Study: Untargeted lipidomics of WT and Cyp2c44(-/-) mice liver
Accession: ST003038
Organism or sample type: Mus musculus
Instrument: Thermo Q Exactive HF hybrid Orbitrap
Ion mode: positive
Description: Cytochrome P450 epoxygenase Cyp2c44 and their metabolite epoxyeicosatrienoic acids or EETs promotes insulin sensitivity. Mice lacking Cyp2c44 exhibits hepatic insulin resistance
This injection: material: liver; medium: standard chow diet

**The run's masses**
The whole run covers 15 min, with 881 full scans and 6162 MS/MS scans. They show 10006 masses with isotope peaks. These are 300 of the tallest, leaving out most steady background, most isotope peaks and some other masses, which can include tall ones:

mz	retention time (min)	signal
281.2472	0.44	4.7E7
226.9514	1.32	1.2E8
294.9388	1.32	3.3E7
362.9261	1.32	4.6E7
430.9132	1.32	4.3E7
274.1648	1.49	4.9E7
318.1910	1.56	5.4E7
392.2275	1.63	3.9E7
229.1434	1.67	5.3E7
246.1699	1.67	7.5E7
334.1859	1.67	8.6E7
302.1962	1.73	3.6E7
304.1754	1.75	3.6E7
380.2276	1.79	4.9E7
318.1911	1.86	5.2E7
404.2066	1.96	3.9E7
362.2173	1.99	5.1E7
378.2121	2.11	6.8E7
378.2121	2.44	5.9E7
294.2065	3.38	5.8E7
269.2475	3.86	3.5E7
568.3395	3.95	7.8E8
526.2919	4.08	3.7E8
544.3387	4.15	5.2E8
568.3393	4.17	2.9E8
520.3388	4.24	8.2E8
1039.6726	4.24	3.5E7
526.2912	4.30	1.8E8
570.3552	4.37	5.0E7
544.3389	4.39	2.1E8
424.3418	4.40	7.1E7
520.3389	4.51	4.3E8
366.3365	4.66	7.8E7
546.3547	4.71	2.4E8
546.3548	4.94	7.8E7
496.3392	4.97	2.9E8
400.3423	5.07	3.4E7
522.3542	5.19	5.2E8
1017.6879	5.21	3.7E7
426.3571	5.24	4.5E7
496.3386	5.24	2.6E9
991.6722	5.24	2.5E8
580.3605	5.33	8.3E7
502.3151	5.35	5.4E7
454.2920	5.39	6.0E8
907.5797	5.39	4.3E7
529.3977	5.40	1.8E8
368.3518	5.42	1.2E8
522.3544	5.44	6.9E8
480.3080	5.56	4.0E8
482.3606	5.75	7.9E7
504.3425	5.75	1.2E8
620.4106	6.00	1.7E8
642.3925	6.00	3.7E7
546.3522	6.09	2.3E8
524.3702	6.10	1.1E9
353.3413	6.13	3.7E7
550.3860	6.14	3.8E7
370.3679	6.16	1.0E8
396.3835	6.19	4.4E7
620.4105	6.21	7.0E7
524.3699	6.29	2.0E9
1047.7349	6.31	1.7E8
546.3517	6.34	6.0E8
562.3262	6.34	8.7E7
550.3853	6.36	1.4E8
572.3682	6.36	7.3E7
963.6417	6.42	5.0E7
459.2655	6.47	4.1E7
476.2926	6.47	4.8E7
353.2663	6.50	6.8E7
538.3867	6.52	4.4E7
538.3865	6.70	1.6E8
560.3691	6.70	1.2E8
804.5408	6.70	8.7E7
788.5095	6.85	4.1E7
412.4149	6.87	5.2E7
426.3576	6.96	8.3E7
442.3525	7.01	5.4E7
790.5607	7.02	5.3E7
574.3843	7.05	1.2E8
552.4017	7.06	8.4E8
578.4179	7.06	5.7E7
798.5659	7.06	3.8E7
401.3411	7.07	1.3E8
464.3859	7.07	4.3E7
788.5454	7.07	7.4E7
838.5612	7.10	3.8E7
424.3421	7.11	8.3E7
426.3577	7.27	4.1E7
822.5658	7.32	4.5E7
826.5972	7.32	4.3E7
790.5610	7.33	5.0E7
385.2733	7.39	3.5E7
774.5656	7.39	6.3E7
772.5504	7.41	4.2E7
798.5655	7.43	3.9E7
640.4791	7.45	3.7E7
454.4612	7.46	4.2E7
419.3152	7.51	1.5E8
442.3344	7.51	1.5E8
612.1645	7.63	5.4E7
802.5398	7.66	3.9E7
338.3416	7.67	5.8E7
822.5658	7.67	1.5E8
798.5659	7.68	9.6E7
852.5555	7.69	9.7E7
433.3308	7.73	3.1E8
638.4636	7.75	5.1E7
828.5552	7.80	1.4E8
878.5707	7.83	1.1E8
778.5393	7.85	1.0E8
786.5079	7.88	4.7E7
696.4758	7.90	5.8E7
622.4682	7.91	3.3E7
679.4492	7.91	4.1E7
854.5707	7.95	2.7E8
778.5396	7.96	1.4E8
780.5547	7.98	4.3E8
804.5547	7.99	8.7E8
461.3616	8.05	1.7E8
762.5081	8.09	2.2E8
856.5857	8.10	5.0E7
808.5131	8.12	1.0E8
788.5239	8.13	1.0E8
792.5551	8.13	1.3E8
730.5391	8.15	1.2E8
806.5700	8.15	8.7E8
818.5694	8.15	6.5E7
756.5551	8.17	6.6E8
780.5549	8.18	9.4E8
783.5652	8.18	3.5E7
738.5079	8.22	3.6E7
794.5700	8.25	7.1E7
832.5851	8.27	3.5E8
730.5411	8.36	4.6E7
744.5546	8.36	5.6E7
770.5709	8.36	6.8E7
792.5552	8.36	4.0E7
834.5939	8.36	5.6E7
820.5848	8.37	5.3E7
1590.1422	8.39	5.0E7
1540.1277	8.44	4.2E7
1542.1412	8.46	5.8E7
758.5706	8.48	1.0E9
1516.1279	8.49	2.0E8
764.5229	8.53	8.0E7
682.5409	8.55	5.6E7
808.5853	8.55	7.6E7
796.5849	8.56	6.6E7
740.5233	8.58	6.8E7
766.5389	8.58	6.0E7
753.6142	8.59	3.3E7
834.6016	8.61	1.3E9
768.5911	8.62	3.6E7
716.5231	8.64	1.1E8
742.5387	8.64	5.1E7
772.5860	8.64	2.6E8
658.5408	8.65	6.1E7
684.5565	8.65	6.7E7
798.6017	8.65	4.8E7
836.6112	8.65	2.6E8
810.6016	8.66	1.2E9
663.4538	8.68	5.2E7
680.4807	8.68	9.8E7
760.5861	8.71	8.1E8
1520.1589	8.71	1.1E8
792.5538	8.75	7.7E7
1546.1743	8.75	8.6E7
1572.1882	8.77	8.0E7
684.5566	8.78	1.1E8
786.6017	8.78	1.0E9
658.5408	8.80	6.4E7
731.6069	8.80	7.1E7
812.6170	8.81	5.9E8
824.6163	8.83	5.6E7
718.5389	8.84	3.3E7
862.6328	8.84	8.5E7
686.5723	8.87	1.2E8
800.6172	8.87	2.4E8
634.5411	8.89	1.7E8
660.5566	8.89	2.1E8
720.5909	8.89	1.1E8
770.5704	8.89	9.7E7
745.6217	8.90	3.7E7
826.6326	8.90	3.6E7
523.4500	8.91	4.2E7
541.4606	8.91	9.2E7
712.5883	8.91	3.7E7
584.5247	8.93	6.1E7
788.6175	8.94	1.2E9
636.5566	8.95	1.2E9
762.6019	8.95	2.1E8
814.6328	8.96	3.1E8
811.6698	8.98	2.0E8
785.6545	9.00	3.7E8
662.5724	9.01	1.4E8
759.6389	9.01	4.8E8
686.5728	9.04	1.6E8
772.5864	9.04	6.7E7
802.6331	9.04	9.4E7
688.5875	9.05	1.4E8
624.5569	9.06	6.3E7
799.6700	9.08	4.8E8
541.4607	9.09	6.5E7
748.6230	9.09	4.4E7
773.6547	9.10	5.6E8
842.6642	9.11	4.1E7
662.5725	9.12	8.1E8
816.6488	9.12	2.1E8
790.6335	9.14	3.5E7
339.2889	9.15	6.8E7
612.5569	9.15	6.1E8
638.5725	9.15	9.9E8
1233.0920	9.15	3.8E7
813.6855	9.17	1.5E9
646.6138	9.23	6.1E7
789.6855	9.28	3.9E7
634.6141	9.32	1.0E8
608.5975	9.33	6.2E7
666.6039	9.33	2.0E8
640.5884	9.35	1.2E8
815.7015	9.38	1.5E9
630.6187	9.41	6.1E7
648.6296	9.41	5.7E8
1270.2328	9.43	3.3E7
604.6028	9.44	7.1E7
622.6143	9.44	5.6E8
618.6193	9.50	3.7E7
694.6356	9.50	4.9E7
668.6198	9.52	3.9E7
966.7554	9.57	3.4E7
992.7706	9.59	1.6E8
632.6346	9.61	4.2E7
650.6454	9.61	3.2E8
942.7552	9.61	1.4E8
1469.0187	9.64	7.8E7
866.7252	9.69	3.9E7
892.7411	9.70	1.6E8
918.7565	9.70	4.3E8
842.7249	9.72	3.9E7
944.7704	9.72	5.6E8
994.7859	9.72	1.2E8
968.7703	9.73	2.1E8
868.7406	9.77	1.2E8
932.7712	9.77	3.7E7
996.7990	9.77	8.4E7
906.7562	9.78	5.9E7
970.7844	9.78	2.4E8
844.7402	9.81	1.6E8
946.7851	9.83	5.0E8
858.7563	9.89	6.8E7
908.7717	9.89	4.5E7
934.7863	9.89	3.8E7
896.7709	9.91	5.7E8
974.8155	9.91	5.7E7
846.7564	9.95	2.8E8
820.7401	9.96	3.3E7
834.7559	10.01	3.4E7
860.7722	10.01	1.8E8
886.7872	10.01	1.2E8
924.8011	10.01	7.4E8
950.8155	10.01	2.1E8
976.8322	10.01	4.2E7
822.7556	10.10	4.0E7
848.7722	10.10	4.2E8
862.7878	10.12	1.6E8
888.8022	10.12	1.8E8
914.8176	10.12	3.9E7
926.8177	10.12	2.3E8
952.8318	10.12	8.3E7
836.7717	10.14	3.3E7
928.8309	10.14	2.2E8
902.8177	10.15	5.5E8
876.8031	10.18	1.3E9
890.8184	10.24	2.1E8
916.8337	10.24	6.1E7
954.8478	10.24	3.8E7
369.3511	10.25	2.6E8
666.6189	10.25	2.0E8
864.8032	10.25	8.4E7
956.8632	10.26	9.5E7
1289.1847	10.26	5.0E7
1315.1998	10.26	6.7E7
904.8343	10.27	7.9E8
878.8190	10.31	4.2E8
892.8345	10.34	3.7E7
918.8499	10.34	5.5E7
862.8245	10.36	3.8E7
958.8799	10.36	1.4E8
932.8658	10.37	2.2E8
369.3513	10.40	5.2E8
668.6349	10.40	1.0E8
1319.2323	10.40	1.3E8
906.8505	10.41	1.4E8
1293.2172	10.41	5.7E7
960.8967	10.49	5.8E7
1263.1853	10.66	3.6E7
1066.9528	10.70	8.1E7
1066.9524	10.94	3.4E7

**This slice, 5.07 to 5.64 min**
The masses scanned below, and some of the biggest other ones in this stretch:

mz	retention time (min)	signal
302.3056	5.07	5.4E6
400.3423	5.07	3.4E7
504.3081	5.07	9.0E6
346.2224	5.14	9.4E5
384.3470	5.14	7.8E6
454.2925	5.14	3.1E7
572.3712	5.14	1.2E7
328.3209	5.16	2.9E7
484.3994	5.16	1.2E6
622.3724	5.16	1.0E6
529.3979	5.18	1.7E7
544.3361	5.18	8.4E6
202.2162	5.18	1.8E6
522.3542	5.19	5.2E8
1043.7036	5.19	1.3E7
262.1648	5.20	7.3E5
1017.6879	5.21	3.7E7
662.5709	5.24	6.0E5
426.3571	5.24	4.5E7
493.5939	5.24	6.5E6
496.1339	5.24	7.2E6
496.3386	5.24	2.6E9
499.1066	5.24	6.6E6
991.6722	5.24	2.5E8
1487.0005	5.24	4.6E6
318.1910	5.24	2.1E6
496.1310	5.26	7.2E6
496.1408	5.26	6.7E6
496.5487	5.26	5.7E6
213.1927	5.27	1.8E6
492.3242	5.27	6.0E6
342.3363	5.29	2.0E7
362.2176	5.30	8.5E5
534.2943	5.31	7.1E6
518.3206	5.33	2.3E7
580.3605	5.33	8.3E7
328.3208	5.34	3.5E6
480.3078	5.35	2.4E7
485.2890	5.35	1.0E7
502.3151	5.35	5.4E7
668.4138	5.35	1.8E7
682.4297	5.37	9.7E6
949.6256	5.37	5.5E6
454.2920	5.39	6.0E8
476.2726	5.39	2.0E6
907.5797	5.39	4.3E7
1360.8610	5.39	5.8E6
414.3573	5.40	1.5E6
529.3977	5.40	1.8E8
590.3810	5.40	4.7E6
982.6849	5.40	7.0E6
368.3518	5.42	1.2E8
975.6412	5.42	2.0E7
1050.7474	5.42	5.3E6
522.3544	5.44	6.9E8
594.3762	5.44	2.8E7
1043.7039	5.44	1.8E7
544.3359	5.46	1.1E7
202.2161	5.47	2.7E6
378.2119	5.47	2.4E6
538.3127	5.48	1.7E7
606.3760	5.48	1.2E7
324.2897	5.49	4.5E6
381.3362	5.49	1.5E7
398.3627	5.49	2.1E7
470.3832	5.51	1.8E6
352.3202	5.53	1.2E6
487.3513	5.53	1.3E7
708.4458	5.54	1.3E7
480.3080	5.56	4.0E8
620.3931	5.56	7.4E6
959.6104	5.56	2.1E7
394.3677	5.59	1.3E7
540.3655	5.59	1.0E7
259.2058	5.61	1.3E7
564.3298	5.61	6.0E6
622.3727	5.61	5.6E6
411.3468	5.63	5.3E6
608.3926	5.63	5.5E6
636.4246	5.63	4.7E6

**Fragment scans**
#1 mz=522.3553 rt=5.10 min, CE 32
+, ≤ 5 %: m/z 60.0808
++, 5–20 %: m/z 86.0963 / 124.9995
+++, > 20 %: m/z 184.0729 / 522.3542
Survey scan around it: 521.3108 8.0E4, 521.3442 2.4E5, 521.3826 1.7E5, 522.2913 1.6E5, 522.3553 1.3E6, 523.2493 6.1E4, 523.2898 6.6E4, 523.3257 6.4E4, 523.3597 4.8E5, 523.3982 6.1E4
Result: Lipid: LPC 18:1 (C26H52NO7P, [M+H]+). The chain is known only by its carbons and double bonds.
Peak assignments:
522.3542 C26H53NO7P+ (precursor)
184.0729 C5H15NO4P+
124.9995 C2H6O4P+
86.0963 C5H12N+
60.0808 C3H10N+

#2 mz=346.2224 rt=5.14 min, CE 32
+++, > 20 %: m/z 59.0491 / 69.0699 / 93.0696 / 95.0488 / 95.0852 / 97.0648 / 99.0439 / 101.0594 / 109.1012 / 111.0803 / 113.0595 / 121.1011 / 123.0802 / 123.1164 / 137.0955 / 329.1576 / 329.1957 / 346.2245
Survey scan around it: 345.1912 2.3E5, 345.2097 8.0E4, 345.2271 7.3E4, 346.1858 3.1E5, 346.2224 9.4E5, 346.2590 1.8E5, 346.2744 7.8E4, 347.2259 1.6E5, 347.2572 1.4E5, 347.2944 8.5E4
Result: Ion C17H32NO6+, likely [M+NH4]+ of C17H28O6; structure open.
Peak assignments:
346.2245 C17H32NO6+ (precursor)
329.1957 C17H29O6+ loss of NH3
137.0955 C9H13O+
113.0595 C6H9O2+
111.0803 C7H11O+
109.1012 C8H13+
101.0594 C5H9O2+
99.0439 C5H7O2+
97.0648 C6H9O+
95.0852 C7H11+
95.0488 C6H7O+
93.0696 C7H9+
69.0699 C5H9+
59.0491 C3H7O+

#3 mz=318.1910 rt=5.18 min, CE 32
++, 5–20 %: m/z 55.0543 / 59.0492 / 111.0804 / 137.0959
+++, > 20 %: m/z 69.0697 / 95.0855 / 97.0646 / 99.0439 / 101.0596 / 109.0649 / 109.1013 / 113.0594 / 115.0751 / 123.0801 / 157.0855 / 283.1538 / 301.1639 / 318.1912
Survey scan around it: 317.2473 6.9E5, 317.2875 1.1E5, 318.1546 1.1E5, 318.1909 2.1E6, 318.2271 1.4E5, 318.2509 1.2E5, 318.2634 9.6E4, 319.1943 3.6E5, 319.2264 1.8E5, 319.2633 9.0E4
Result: Ion formula C15H28NO6+; adduct and structure open.
Peak assignments:
318.1912 C15H28NO6+ (precursor)
301.1639 C15H25O6+ loss of NH3
283.1538 C15H23O5+ loss of H2O + NH3
157.0855 C8H13O3+
137.0959 C9H13O+
115.0751 C6H11O2+
113.0594 C6H9O2+
111.0804 C7H11O+
109.1013 C8H13+
109.0649 C7H9O+
101.0596 C5H9O2+
99.0439 C5H7O2+
97.0646 C6H9O+
95.0855 C7H11+
69.0697 C5H9+
59.0492 C3H7O+
55.0543 C4H7+

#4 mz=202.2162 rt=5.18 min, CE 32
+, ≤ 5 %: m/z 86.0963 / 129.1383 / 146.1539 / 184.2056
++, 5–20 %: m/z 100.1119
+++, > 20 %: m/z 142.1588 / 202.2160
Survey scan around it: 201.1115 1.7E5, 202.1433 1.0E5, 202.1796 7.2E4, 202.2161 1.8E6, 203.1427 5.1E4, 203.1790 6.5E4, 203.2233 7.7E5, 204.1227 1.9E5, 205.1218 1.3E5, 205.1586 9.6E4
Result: Ion C12H28NO+, likely [M+H]+ of C12H27NO; structure open. Class: Organonitrogen compounds.
Candidates for C12H27NO [M+H]+, with the chance of each:
4-(dibutylamino)butan-2-ol, CCCCN(CCCC)CCC(C)O (in silico) 0.16
not listed 0.84
Peak assignments:
202.2160 C12H28NO+ (precursor)
184.2056 C12H26N+ loss of H2O
142.1588 C9H20N+ loss of C3H8O
100.1119 C6H14N+

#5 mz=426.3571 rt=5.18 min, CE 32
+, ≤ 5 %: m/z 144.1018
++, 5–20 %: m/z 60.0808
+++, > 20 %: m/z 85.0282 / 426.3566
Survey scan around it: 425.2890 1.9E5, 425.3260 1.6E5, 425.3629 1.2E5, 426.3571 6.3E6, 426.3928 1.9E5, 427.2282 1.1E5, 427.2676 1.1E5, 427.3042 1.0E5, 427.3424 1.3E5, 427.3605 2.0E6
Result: Ion formula C25H48NO4+; adduct and structure open. Class: Fatty Acyls.
Peak assignments:
426.3566 C25H48NO4+ (precursor)
85.0282 C4H5O2+
60.0808 C3H10N+

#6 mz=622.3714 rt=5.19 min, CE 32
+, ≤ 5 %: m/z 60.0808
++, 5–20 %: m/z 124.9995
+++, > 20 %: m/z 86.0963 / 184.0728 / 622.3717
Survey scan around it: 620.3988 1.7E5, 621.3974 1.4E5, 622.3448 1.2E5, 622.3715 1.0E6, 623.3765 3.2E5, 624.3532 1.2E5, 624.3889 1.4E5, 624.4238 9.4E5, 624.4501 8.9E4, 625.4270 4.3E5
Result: Ion formula C30H57NO10P+; adduct and structure open. Class: Glycerophospholipids.
Peak assignments:
622.3717 C30H57NO10P+ (precursor)
184.0728 C5H15NO4P+
124.9995 C2H6O4P+
86.0963 C5H12N+
60.0808 C3H10N+

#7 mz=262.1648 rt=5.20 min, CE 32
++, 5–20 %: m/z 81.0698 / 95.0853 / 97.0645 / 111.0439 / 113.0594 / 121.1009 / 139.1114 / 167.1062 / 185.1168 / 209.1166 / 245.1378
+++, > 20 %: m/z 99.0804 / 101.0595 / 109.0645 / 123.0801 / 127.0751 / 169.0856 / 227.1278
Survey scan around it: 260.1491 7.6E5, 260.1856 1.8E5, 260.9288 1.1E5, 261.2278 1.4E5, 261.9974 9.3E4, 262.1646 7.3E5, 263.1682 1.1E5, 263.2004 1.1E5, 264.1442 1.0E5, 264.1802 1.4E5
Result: Ion C12H24NO5+, likely [M+NH4]+ of C12H20O5; structure open.
Peak assignments:
245.1378 C12H21O5+ loss of NH3
227.1278 C12H19O4+ loss of H2O + NH3
209.1166 C12H17O3+ loss of 2 H2O + NH3
185.1168 C10H17O3+ loss of C2H7NO2
169.0856 C9H13O3+
167.1062 C10H15O2+
139.1114 C9H15O+
127.0751 C7H11O2+
113.0594 C6H9O2+
111.0439 C6H7O2+
109.0645 C7H9O+
101.0595 C5H9O2+
99.0804 C6H11O+
97.0645 C6H9O+
95.0853 C7H11+
81.0698 C6H9+

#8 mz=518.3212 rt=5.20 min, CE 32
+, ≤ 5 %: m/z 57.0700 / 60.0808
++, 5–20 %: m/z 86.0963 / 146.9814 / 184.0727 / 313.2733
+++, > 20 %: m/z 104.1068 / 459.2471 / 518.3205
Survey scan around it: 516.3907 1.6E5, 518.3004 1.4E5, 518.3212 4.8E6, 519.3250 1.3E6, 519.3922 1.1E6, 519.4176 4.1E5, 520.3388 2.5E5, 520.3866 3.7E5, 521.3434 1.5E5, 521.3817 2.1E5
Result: C24H50NO7P, seen as [M+Na]+: LPC 16:0. Class: lysophosphatidylcholine.
Peak assignments:
518.3205 C24H50NNaO7P+ (precursor)
459.2471 C21H41NaO7P+ loss of C3H9N
313.2733 C19H37O3+
146.9814 C2H5NaO4P+
104.1068 C5H14NO+
86.0963 C5H12N+

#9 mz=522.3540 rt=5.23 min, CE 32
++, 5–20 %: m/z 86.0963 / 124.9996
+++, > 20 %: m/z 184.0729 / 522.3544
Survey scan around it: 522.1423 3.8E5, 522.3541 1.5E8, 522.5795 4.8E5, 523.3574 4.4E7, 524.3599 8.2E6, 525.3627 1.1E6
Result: Ion formula C26H53NO7P+; adduct and structure open. Class: Glycerophospholipids.
Peak assignments:
522.3544 C26H53NO7P+ (precursor)
184.0729 C5H15NO4P+
124.9996 C2H6O4P+
86.0963 C5H12N+

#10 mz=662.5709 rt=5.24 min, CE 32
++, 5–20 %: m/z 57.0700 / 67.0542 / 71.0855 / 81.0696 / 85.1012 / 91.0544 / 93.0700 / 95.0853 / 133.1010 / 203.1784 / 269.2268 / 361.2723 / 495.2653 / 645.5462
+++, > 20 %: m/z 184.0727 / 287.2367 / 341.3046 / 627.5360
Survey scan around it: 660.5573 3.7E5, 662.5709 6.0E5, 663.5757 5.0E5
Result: Lipid: DG 18:0_20:4 (C41H72O5, [M+NH4]+). Chain lengths come from the fragments; sn-positions and double-bond positions are open.
Peak assignments:
645.5462 C41H73O5+ loss of NH3
627.5360 C41H71O4+ loss of H2O + NH3
361.2723 C23H37O3+
341.3046 C21H41O3+
287.2367 C20H31O+
269.2268 C20H29+
203.1784 C15H23+
133.1010 C10H13+
95.0853 C7H11+
93.0700 C7H9+
91.0544 C7H7+
85.1012 C6H13+
81.0696 C6H9+
71.0855 C5H11+
67.0542 C5H7+
57.0700 C4H9+

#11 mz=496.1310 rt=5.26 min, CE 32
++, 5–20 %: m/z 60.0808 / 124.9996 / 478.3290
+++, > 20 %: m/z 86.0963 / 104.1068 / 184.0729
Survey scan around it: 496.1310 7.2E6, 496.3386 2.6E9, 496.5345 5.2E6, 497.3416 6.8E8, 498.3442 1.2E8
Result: Fragments with one fitting formula: 104.1068 C5H14NO+, 86.0963 C5H12N+, 60.0808 C3H10N+. The spectrum may be mixed.

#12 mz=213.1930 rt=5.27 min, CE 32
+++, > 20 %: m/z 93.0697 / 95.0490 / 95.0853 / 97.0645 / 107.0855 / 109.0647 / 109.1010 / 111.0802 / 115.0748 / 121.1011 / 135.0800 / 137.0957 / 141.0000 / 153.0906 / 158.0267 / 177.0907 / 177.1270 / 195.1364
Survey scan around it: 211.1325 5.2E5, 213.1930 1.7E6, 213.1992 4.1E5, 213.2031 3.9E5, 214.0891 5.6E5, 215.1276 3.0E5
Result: No annotation.

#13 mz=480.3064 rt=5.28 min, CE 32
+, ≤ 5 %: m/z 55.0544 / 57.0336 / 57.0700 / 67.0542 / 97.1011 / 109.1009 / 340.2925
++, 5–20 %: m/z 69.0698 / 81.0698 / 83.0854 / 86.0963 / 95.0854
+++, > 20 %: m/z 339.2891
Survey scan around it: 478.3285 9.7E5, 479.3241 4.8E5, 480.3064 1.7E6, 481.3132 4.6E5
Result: Lipid: LPE 18:1 (C23H46NO7P, [M+H]+).
Peak assignments:
339.2891 C21H39O3+
97.1011 C7H13+
95.0854 C7H11+
83.0854 C6H11+
81.0698 C6H9+
69.0698 C5H9+
55.0544 C4H7+

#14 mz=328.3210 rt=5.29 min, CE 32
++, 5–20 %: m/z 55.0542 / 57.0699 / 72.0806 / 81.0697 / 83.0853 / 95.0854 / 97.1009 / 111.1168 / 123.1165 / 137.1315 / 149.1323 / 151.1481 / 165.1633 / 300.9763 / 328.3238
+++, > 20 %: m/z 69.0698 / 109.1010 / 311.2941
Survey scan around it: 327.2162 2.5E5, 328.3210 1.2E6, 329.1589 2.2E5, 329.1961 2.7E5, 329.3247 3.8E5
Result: Ion formula C20H42NO2+; adduct and structure open.
Peak assignments:
328.3238 C20H42NO2+ (precursor)
311.2941 C20H39O2+ loss of NH3
165.1633 C12H21+
151.1481 C11H19+
149.1323 C11H17+
137.1315 C10H17+
111.1168 C8H15+
109.1010 C8H13+
97.1009 C7H13+
95.0854 C7H11+
83.0853 C6H11+
81.0697 C6H9+
69.0698 C5H9+
57.0699 C4H9+
55.0542 C4H7+

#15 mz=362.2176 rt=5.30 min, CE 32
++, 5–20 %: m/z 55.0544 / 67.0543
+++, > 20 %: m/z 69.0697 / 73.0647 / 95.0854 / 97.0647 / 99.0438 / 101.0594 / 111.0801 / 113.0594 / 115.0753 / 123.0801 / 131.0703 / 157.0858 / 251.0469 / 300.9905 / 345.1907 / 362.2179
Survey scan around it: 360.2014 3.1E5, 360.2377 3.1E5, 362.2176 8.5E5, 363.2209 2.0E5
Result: Ion formula probably C17H32NO7+.
Candidates for C17H28O7 [M+NH4]+, with the chance of each:
Monic acid A, CC(=CC(=O)O)CC1OCC(CC2OC2C(C)C(C)O)C(O)C1O 0.24
CC(=CC(=O)O)C(O)C1OCC(CC=CC(C)C(C)O)C(O)C1O 0.06
CC=C(C(=O)O)C1OCC(CC2OC2C(C)C(C)O)C(O)C1(C)O 0.05
not listed 0.65
Peak assignments:
362.2179 C17H32NO7+ (precursor)
345.1907 C17H29O7+ loss of NH3
157.0858 C8H13O3+
131.0703 C6H11O3+
115.0753 C6H11O2+
113.0594 C6H9O2+
111.0801 C7H11O+
101.0594 C5H9O2+
99.0438 C5H7O2+
97.0647 C6H9O+
95.0854 C7H11+
73.0647 C4H9O+
69.0697 C5H9+
67.0543 C5H7+
55.0544 C4H7+

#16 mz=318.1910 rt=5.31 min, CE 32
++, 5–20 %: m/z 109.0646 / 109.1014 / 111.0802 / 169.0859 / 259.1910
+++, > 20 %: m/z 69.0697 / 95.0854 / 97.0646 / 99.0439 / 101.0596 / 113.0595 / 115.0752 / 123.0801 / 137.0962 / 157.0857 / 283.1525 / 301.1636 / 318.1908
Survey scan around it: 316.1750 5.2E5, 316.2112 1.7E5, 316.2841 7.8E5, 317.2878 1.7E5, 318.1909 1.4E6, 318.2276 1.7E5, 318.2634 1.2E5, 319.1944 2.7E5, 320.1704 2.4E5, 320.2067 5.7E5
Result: Ion formula C15H28NO6+; adduct and structure open.
Peak assignments:
318.1908 C15H28NO6+ (precursor)
301.1636 C15H25O6+ loss of NH3
283.1525 C15H23O5+ loss of H2O + NH3
259.1910 C14H27O4+ loss of CHNO2
169.0859 C9H13O3+
157.0857 C8H13O3+
137.0962 C9H13O+
115.0752 C6H11O2+
113.0595 C6H9O2+
111.0802 C7H11O+
109.1014 C8H13+
109.0646 C7H9O+
101.0596 C5H9O2+
99.0439 C5H7O2+
97.0646 C6H9O+
95.0854 C7H11+
69.0697 C5H9+

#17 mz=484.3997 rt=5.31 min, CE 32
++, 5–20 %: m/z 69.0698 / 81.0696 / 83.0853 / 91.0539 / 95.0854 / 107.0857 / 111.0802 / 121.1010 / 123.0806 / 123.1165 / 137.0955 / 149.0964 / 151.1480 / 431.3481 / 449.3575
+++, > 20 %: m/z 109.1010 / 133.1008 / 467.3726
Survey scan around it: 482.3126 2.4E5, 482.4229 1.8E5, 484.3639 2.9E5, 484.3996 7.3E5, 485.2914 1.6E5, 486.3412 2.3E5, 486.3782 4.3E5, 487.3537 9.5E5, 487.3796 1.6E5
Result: Ion formula probably C28H54NO5+.
Peak assignments:
467.3726 C28H51O5+ loss of NH3
151.1480 C11H19+
149.0964 C10H13O+
137.0955 C9H13O+
133.1008 C10H13+
111.0802 C7H11O+
109.1010 C8H13+
107.0857 C8H11+
95.0854 C7H11+
91.0539 C7H7+
83.0853 C6H11+
81.0696 C6H9+
69.0698 C5H9+

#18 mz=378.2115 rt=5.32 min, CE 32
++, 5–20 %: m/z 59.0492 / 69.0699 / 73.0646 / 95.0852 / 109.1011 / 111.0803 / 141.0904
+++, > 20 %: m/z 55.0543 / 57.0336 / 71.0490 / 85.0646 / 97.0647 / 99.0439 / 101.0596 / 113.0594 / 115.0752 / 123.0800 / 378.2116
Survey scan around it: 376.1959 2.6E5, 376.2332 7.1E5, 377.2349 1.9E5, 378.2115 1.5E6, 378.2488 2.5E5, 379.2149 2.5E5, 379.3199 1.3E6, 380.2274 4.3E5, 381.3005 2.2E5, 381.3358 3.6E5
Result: Ion formula C17H32NO8+; adduct and structure open.
Candidates for C17H28O8 [M+NH4]+, with the chance of each:
C(OCC(COCC1CO1)(COCC1CO1)COCC1CO1)C1CO1 0.12
not listed 0.88
Peak assignments:
378.2116 C17H32NO8+ (precursor)
141.0904 C8H13O2+
115.0752 C6H11O2+
113.0594 C6H9O2+
111.0803 C7H11O+
109.1011 C8H13+
101.0596 C5H9O2+
99.0439 C5H7O2+
97.0647 C6H9O+
95.0852 C7H11+
85.0646 C5H9O+
73.0646 C4H9O+
71.0490 C4H7O+
69.0699 C5H9+
59.0492 C3H7O+
57.0336 C3H5O+
55.0543 C4H7+

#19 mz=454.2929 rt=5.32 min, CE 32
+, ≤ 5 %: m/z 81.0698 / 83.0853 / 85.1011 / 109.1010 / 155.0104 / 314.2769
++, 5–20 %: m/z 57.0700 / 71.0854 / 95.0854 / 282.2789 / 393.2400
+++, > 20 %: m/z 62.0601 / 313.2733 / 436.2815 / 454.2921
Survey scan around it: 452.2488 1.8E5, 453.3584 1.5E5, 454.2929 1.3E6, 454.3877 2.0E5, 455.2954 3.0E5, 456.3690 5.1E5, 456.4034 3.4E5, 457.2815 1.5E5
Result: Fragments are those of a lysophosphatidylethanolamine. Mass fits LPE 16:0, C21H44NO7P, as [M+H]+. The spectrum gives chain length, not branching or attachment site.
Peak assignments:
454.2921 C21H45NO7P+ (precursor)
436.2815 C21H43NO6P+ loss of H2O
393.2400 C19H38O6P+ loss of C2H7NO
313.2733 C19H37O3+
282.2789 C18H36NO+
109.1010 C8H13+
95.0854 C7H11+
85.1011 C6H13+
71.0854 C5H11+
62.0601 C2H8NO+
57.0700 C4H9+

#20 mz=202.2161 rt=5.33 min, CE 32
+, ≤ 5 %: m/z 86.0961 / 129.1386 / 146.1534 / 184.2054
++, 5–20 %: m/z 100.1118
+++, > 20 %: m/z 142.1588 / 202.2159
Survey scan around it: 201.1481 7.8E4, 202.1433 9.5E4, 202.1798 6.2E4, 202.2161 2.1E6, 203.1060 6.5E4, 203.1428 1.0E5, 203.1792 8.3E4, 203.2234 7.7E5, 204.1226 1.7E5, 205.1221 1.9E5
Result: Ion C12H28NO+, likely [M+H]+ of C12H27NO; structure open. Class: Organonitrogen compounds.
Candidates for C12H27NO [M+H]+, with the chance of each:
4-(dibutylamino)butan-2-ol, CCCCN(CCCC)CCC(C)O (in silico) 0.16
not listed 0.84
Peak assignments:
202.2159 C12H28NO+ (precursor)
184.2054 C12H26N+ loss of H2O
142.1588 C9H20N+ loss of C3H8O
100.1118 C6H14N+

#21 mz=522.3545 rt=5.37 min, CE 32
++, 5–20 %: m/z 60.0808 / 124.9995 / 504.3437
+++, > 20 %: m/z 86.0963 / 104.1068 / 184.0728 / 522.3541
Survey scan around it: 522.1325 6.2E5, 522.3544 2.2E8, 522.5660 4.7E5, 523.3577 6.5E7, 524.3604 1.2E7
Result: Fragments are those of a lysophosphatidylcholine. Mass fits LPC 18:1, C26H52NO7P, as [M+H]+.
Peak assignments:
522.3541 C26H53NO7P+ (precursor)
504.3437 C26H51NO6P+ loss of H2O
184.0728 C5H15NO4P+
124.9995 C2H6O4P+
104.1068 C5H14NO+
86.0963 C5H12N+
60.0808 C3H10N+

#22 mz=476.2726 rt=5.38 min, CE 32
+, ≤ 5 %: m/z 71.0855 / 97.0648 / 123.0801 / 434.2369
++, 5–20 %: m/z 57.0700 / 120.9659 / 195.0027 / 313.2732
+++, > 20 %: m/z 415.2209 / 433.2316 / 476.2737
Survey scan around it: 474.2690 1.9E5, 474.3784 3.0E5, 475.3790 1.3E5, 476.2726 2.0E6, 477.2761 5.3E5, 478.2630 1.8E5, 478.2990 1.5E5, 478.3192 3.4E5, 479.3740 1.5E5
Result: Appears at about the same time as scan 19, and the two masses fit one molecule, C21H44NO7P, as [M+H]+ there and [M+Na]+ here. [M+Na]+ of LPE 16:0, C21H44NO7P; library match, given at the level the spectrum supports. Class: lysophosphatidylethanolamine.
Peak assignments:
476.2737 C21H44NNaO7P+ (precursor)
433.2316 C19H39NaO7P+ loss of C2H5N
415.2209 C19H37NaO6P+ loss of C2H7NO
313.2732 C19H37O3+
195.0027 C3H9NaO6P+
71.0855 C5H11+
57.0700 C4H9+

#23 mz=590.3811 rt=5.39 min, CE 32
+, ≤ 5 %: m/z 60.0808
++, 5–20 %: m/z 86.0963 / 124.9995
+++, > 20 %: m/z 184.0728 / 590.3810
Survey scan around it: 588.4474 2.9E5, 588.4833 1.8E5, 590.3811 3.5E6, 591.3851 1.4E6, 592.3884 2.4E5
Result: [M+H]+ of PC 22:2, C30H56NO8P.
Peak assignments:
590.3810 C30H57NO8P+ (precursor)
184.0728 C5H15NO4P+
124.9995 C2H6O4P+
86.0963 C5H12N+
60.0808 C3H10N+

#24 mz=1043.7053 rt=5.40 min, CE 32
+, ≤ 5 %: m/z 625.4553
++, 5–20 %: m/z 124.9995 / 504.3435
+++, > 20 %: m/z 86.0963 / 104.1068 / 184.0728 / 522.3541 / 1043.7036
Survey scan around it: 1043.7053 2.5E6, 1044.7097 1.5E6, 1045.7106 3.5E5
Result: Comes out with scan 21, and together they fit one molecule, C26H52NO7P, as [M+H]+ there and [2M+H]+ here. That would make the ion C52H105N2O14P2+.
Peak assignments:
1043.7036 C52H105N2O14P2+ (precursor)
184.0728 C5H15NO4P+
124.9995 C2H6O4P+
104.1068 C5H14NO+
86.0963 C5H12N+

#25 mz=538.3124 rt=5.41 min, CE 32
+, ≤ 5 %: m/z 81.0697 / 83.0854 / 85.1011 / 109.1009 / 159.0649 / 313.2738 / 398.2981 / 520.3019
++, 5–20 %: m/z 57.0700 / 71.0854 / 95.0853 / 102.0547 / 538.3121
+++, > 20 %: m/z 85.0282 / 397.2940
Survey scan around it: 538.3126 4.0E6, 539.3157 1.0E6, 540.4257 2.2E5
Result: Ion formula C25H49NO9P+; adduct and structure open. Class: Glycerophospholipids.
Peak assignments:
538.3121 C25H49NO9P+ (precursor)
520.3019 C25H47NO8P+ loss of H2O
397.2940 C23H41O5+
102.0547 C4H8NO2+
95.0853 C7H11+
85.0282 C4H5O2+
81.0697 C6H9+
71.0854 C5H11+
57.0700 C4H9+

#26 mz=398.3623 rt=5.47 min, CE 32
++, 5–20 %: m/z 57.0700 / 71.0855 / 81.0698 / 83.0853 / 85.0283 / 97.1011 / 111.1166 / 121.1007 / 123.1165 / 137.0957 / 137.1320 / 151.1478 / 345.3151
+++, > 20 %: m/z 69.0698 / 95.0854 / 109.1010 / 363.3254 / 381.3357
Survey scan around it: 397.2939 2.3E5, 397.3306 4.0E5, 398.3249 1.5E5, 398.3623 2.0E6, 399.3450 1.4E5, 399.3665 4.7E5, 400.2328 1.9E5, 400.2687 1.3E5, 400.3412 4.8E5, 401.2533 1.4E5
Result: Ion formula C24H48NO3+; adduct and structure open.
Peak assignments:
381.3357 C24H45O3+ loss of NH3
363.3254 C24H43O2+ loss of H2O + NH3
345.3151 C24H41O+ loss of 2 H2O + NH3
151.1478 C11H19+
137.1320 C10H17+
137.0957 C9H13O+
111.1166 C8H15+
109.1010 C8H13+
97.1011 C7H13+
95.0854 C7H11+
85.0283 C4H5O2+
83.0853 C6H11+
81.0698 C6H9+
71.0855 C5H11+
69.0698 C5H9+
57.0700 C4H9+

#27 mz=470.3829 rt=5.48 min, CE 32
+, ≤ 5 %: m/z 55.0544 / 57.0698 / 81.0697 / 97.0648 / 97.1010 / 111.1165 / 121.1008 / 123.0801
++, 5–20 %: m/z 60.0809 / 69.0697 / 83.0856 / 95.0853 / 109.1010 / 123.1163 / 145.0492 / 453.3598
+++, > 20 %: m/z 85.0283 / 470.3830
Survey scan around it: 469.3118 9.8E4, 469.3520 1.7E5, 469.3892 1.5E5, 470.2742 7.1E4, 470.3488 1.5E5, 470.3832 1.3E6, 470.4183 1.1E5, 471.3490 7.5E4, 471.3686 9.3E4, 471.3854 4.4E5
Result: Lipid: CAR 20:1;O (C27H51NO5, [M+H]+).
Peak assignments:
470.3830 C27H52NO5+ (precursor)
145.0492 C6H9O4+
109.1010 C8H13+
97.1010 C7H13+
97.0648 C6H9O+
95.0853 C7H11+
85.0283 C4H5O2+
83.0856 C6H11+
81.0697 C6H9+
69.0697 C5H9+
60.0809 C3H10N+
55.0544 C4H7+

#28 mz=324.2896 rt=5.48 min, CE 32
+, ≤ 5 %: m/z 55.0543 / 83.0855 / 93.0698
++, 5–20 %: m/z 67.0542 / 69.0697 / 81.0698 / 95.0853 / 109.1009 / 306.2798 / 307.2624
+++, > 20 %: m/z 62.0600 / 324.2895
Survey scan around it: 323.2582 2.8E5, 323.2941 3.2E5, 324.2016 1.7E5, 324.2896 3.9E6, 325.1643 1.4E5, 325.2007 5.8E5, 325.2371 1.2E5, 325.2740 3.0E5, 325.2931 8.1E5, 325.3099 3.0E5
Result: [M+H]+ of NAE 18:2, C20H37NO2.
Peak assignments:
324.2895 C20H38NO2+ (precursor)
307.2624 C20H35O2+ loss of NH3
306.2798 C20H36NO+ loss of H2O
109.1009 C8H13+
95.0853 C7H11+
81.0698 C6H9+
69.0697 C5H9+
67.0542 C5H7+
62.0600 C2H8NO+

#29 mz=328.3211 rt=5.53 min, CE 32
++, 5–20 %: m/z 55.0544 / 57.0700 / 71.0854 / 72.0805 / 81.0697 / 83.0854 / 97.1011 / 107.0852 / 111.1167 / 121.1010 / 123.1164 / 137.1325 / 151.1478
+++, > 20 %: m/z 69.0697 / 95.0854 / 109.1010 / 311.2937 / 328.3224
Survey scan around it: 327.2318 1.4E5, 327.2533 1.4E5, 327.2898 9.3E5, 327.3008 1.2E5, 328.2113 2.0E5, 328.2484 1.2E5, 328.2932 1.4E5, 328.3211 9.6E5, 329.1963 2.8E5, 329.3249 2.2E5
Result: Ion C20H42NO2+, likely [M+NH4]+ of C20H38O2; structure open.
Peak assignments:
328.3224 C20H42NO2+ (precursor)
311.2937 C20H39O2+ loss of NH3
151.1478 C11H19+
137.1325 C10H17+
111.1167 C8H15+
109.1010 C8H13+
107.0852 C8H11+
97.1011 C7H13+
95.0854 C7H11+
83.0854 C6H11+
81.0697 C6H9+
71.0854 C5H11+
69.0697 C5H9+
57.0700 C4H9+
55.0544 C4H7+

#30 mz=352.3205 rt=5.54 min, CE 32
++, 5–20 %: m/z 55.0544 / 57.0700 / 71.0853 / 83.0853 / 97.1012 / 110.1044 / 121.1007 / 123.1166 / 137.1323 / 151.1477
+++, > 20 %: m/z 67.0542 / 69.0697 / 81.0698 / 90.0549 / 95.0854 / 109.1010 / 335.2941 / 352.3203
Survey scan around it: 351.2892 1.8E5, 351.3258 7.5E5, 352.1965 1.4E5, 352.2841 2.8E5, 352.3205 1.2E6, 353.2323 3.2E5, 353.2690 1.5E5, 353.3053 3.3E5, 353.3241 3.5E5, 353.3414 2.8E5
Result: Ion formula C22H42NO2+; adduct and structure open. Class: Fatty Acyls.
Peak assignments:
352.3203 C22H42NO2+ (precursor)
335.2941 C22H39O2+ loss of NH3
151.1477 C11H19+
137.1323 C10H17+
109.1010 C8H13+
97.1012 C7H13+
95.0854 C7H11+
83.0853 C6H11+
81.0698 C6H9+
71.0853 C5H11+
69.0697 C5H9+
67.0542 C5H7+
57.0700 C4H9+
55.0544 C4H7+

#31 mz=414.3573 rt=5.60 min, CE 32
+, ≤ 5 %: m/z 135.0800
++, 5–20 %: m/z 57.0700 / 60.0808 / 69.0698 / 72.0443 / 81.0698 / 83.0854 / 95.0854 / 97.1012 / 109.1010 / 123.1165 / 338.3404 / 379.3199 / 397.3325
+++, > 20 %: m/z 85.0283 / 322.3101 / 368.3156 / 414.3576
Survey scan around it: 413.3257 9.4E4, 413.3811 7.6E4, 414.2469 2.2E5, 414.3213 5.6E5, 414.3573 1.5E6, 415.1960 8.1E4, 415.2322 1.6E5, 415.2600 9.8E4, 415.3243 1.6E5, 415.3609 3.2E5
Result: Lipid: CAR 17:0 (C24H47NO4, [M+H]+).
Peak assignments:
414.3576 C24H48NO4+ (precursor)
397.3325 C24H45O4+ loss of NH3
379.3199 C24H43O3+ loss of H2O + NH3
368.3156 C22H42NO3+ loss of C2H6O
338.3404 C22H44NO+ loss of C2H4O3
322.3101 C21H40NO+ loss of C3H8O3
135.0800 C9H11O+
109.1010 C8H13+
97.1012 C7H13+
95.0854 C7H11+
85.0283 C4H5O2+
83.0854 C6H11+
81.0698 C6H9+
72.0443 C3H6NO+
69.0698 C5H9+
60.0808 C3H10N+
57.0700 C4H9+

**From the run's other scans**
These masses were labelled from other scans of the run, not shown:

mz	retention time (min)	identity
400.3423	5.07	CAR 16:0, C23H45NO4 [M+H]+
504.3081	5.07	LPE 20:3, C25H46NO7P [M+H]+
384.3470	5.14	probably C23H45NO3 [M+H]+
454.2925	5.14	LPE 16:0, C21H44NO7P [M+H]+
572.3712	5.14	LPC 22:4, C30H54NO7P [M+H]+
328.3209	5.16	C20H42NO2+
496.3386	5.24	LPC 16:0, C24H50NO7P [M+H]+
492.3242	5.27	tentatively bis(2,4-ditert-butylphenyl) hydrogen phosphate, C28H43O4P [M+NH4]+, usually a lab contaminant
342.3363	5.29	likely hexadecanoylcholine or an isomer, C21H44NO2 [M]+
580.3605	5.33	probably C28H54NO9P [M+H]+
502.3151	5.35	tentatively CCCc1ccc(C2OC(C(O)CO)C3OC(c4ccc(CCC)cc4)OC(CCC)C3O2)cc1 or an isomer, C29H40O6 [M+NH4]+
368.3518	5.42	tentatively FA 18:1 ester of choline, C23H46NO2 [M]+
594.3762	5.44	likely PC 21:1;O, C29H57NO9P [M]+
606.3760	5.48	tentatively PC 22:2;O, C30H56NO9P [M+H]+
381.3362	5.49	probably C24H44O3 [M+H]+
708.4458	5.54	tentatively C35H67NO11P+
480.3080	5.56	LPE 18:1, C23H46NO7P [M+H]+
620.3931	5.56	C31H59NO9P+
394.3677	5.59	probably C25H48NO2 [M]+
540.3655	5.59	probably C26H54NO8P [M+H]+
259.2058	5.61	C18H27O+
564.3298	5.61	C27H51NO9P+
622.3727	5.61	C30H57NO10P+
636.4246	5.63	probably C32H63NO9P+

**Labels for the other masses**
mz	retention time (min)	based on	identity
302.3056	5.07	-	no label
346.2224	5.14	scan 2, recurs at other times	probably C17H28O6 [M+NH4]+ (perhaps background, or a peak's tail)
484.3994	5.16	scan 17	tentatively C28H54NO5+
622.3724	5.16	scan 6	C30H57NO10P+
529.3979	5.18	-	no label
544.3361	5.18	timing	probably [M+Na]+ of the molecule that gives 522.3542 (LPC 18:1)
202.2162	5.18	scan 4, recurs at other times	probably C12H27NO [M+H]+ (perhaps background, or a peak's tail)
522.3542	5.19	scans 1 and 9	LPC 18:1, C26H52NO7P [M+H]+
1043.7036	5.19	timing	probably [2M+H]+ of the molecule that gives 522.3542 (LPC 18:1)
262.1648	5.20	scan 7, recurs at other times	probably C12H20O5 [M+NH4]+ (perhaps background, or a peak's tail)
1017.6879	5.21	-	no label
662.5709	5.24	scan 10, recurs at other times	DG 18:0_20:4, C41H72O5 [M+NH4]+ (perhaps background, or a peak's tail)
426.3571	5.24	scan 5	C25H48NO4+
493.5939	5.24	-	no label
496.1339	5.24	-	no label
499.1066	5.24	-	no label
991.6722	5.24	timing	probably [2M+H]+ of the molecule that gives 496.3386 (LPC 16:0)
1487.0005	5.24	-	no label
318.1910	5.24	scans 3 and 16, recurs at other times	C15H28NO6+ (perhaps background, or a peak's tail)
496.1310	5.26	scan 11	no label
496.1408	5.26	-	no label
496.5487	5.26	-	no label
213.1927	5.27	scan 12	no label
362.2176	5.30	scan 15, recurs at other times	tentatively C17H32NO7+ (perhaps background, or a peak's tail)
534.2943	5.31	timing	probably [M+K]+ of the molecule that gives 518.3206 (putatively LPC 16:0)
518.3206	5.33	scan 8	putatively LPC 16:0, C24H50NO7P [M+Na]+
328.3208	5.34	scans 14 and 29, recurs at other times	probably C20H38O2 [M+NH4]+ (perhaps background, or a peak's tail)
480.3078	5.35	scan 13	LPE 18:1, C23H46NO7P [M+H]+
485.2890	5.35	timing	probably [M+H]+ of the molecule that gives 502.3151 (C29H40O6)
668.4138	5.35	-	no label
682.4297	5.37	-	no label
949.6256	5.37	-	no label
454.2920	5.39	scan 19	LPE 16:0, C21H44NO7P [M+H]+
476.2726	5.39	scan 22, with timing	probably [M+Na]+ of the molecule that gives 454.2920 (LPE 16:0)
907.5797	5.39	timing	probably [2M+H]+ of the molecule that gives 454.2920 (LPE 16:0)
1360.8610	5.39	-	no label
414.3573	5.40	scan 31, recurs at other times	CAR 17:0, C24H47NO4 [M+H]+ (perhaps background, or a peak's tail)
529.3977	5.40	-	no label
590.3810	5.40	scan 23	PC 22:2, C30H56NO8P [M+H]+
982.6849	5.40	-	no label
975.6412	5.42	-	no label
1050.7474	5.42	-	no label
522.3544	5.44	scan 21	LPC 18:1, C26H52NO7P [M+H]+
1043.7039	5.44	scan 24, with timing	probably [2M+H]+ of the molecule that gives 522.3544 (LPC 18:1)
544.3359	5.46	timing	probably [M+Na]+ of the molecule that gives 522.3544 (LPC 18:1)
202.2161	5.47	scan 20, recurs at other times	probably C12H27NO [M+H]+ (perhaps background, or a peak's tail)
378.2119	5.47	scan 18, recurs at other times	C17H32NO8+ (perhaps background, or a peak's tail)
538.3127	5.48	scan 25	C25H49NO9P+
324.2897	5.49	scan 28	NAE 18:2, C20H37NO2 [M+H]+
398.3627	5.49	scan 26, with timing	probably [M+NH4]+ of the molecule that gives 381.3362 (C24H44O3)
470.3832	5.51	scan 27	CAR 20:1;O, C27H51NO5 [M+H]+
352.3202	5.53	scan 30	C22H42NO2+
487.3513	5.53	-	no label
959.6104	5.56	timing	probably [2M+H]+ of the molecule that gives 480.3080 (LPE 18:1)
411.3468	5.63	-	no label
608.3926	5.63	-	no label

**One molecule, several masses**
- At 5.19 min, 3 masses probably come from one molecule, LPC 18:1 (C26H52NO7P): 522.3542 [M+H]+, 544.3361 [M+Na]+ and 1043.7036 [2M+H]+.
- At 5.24 min, 2 masses probably come from one molecule, LPC 16:0 (C24H50NO7P): 496.3386 [M+H]+ and 991.6722 [2M+H]+.
- At 5.33 min, 2 masses probably come from one molecule, putatively LPC 16:0 (C24H50NO7P): 518.3206 [M+Na]+ and 534.2943 [M+K]+.
- At 5.35 min, 2 masses probably come from one molecule, tentatively CCCc1ccc(C2OC(C(O)CO)C3OC(c4ccc(CCC)cc4)OC(CCC)C3O2)cc1 or an isomer (C29H40O6): 502.3151 [M+NH4]+ and 485.2890 [M+H]+.
- At 5.39 min, 3 masses probably come from one molecule, LPE 16:0 (C21H44NO7P): 454.2920 [M+H]+, 476.2726 [M+Na]+ and 907.5797 [2M+H]+.
- At 5.44 min, 3 masses probably come from one molecule, LPC 18:1 (C26H52NO7P): 522.3544 [M+H]+, 544.3359 [M+Na]+ and 1043.7039 [2M+H]+.
- At 5.49 min, 2 masses probably come from one molecule, C24H44O3: 381.3362 [M+H]+ and 398.3627 [M+NH4]+.
- At 5.56 min, 2 masses probably come from one molecule, LPE 18:1 (C23H46NO7P): 480.3080 [M+H]+ and 959.6104 [2M+H]+.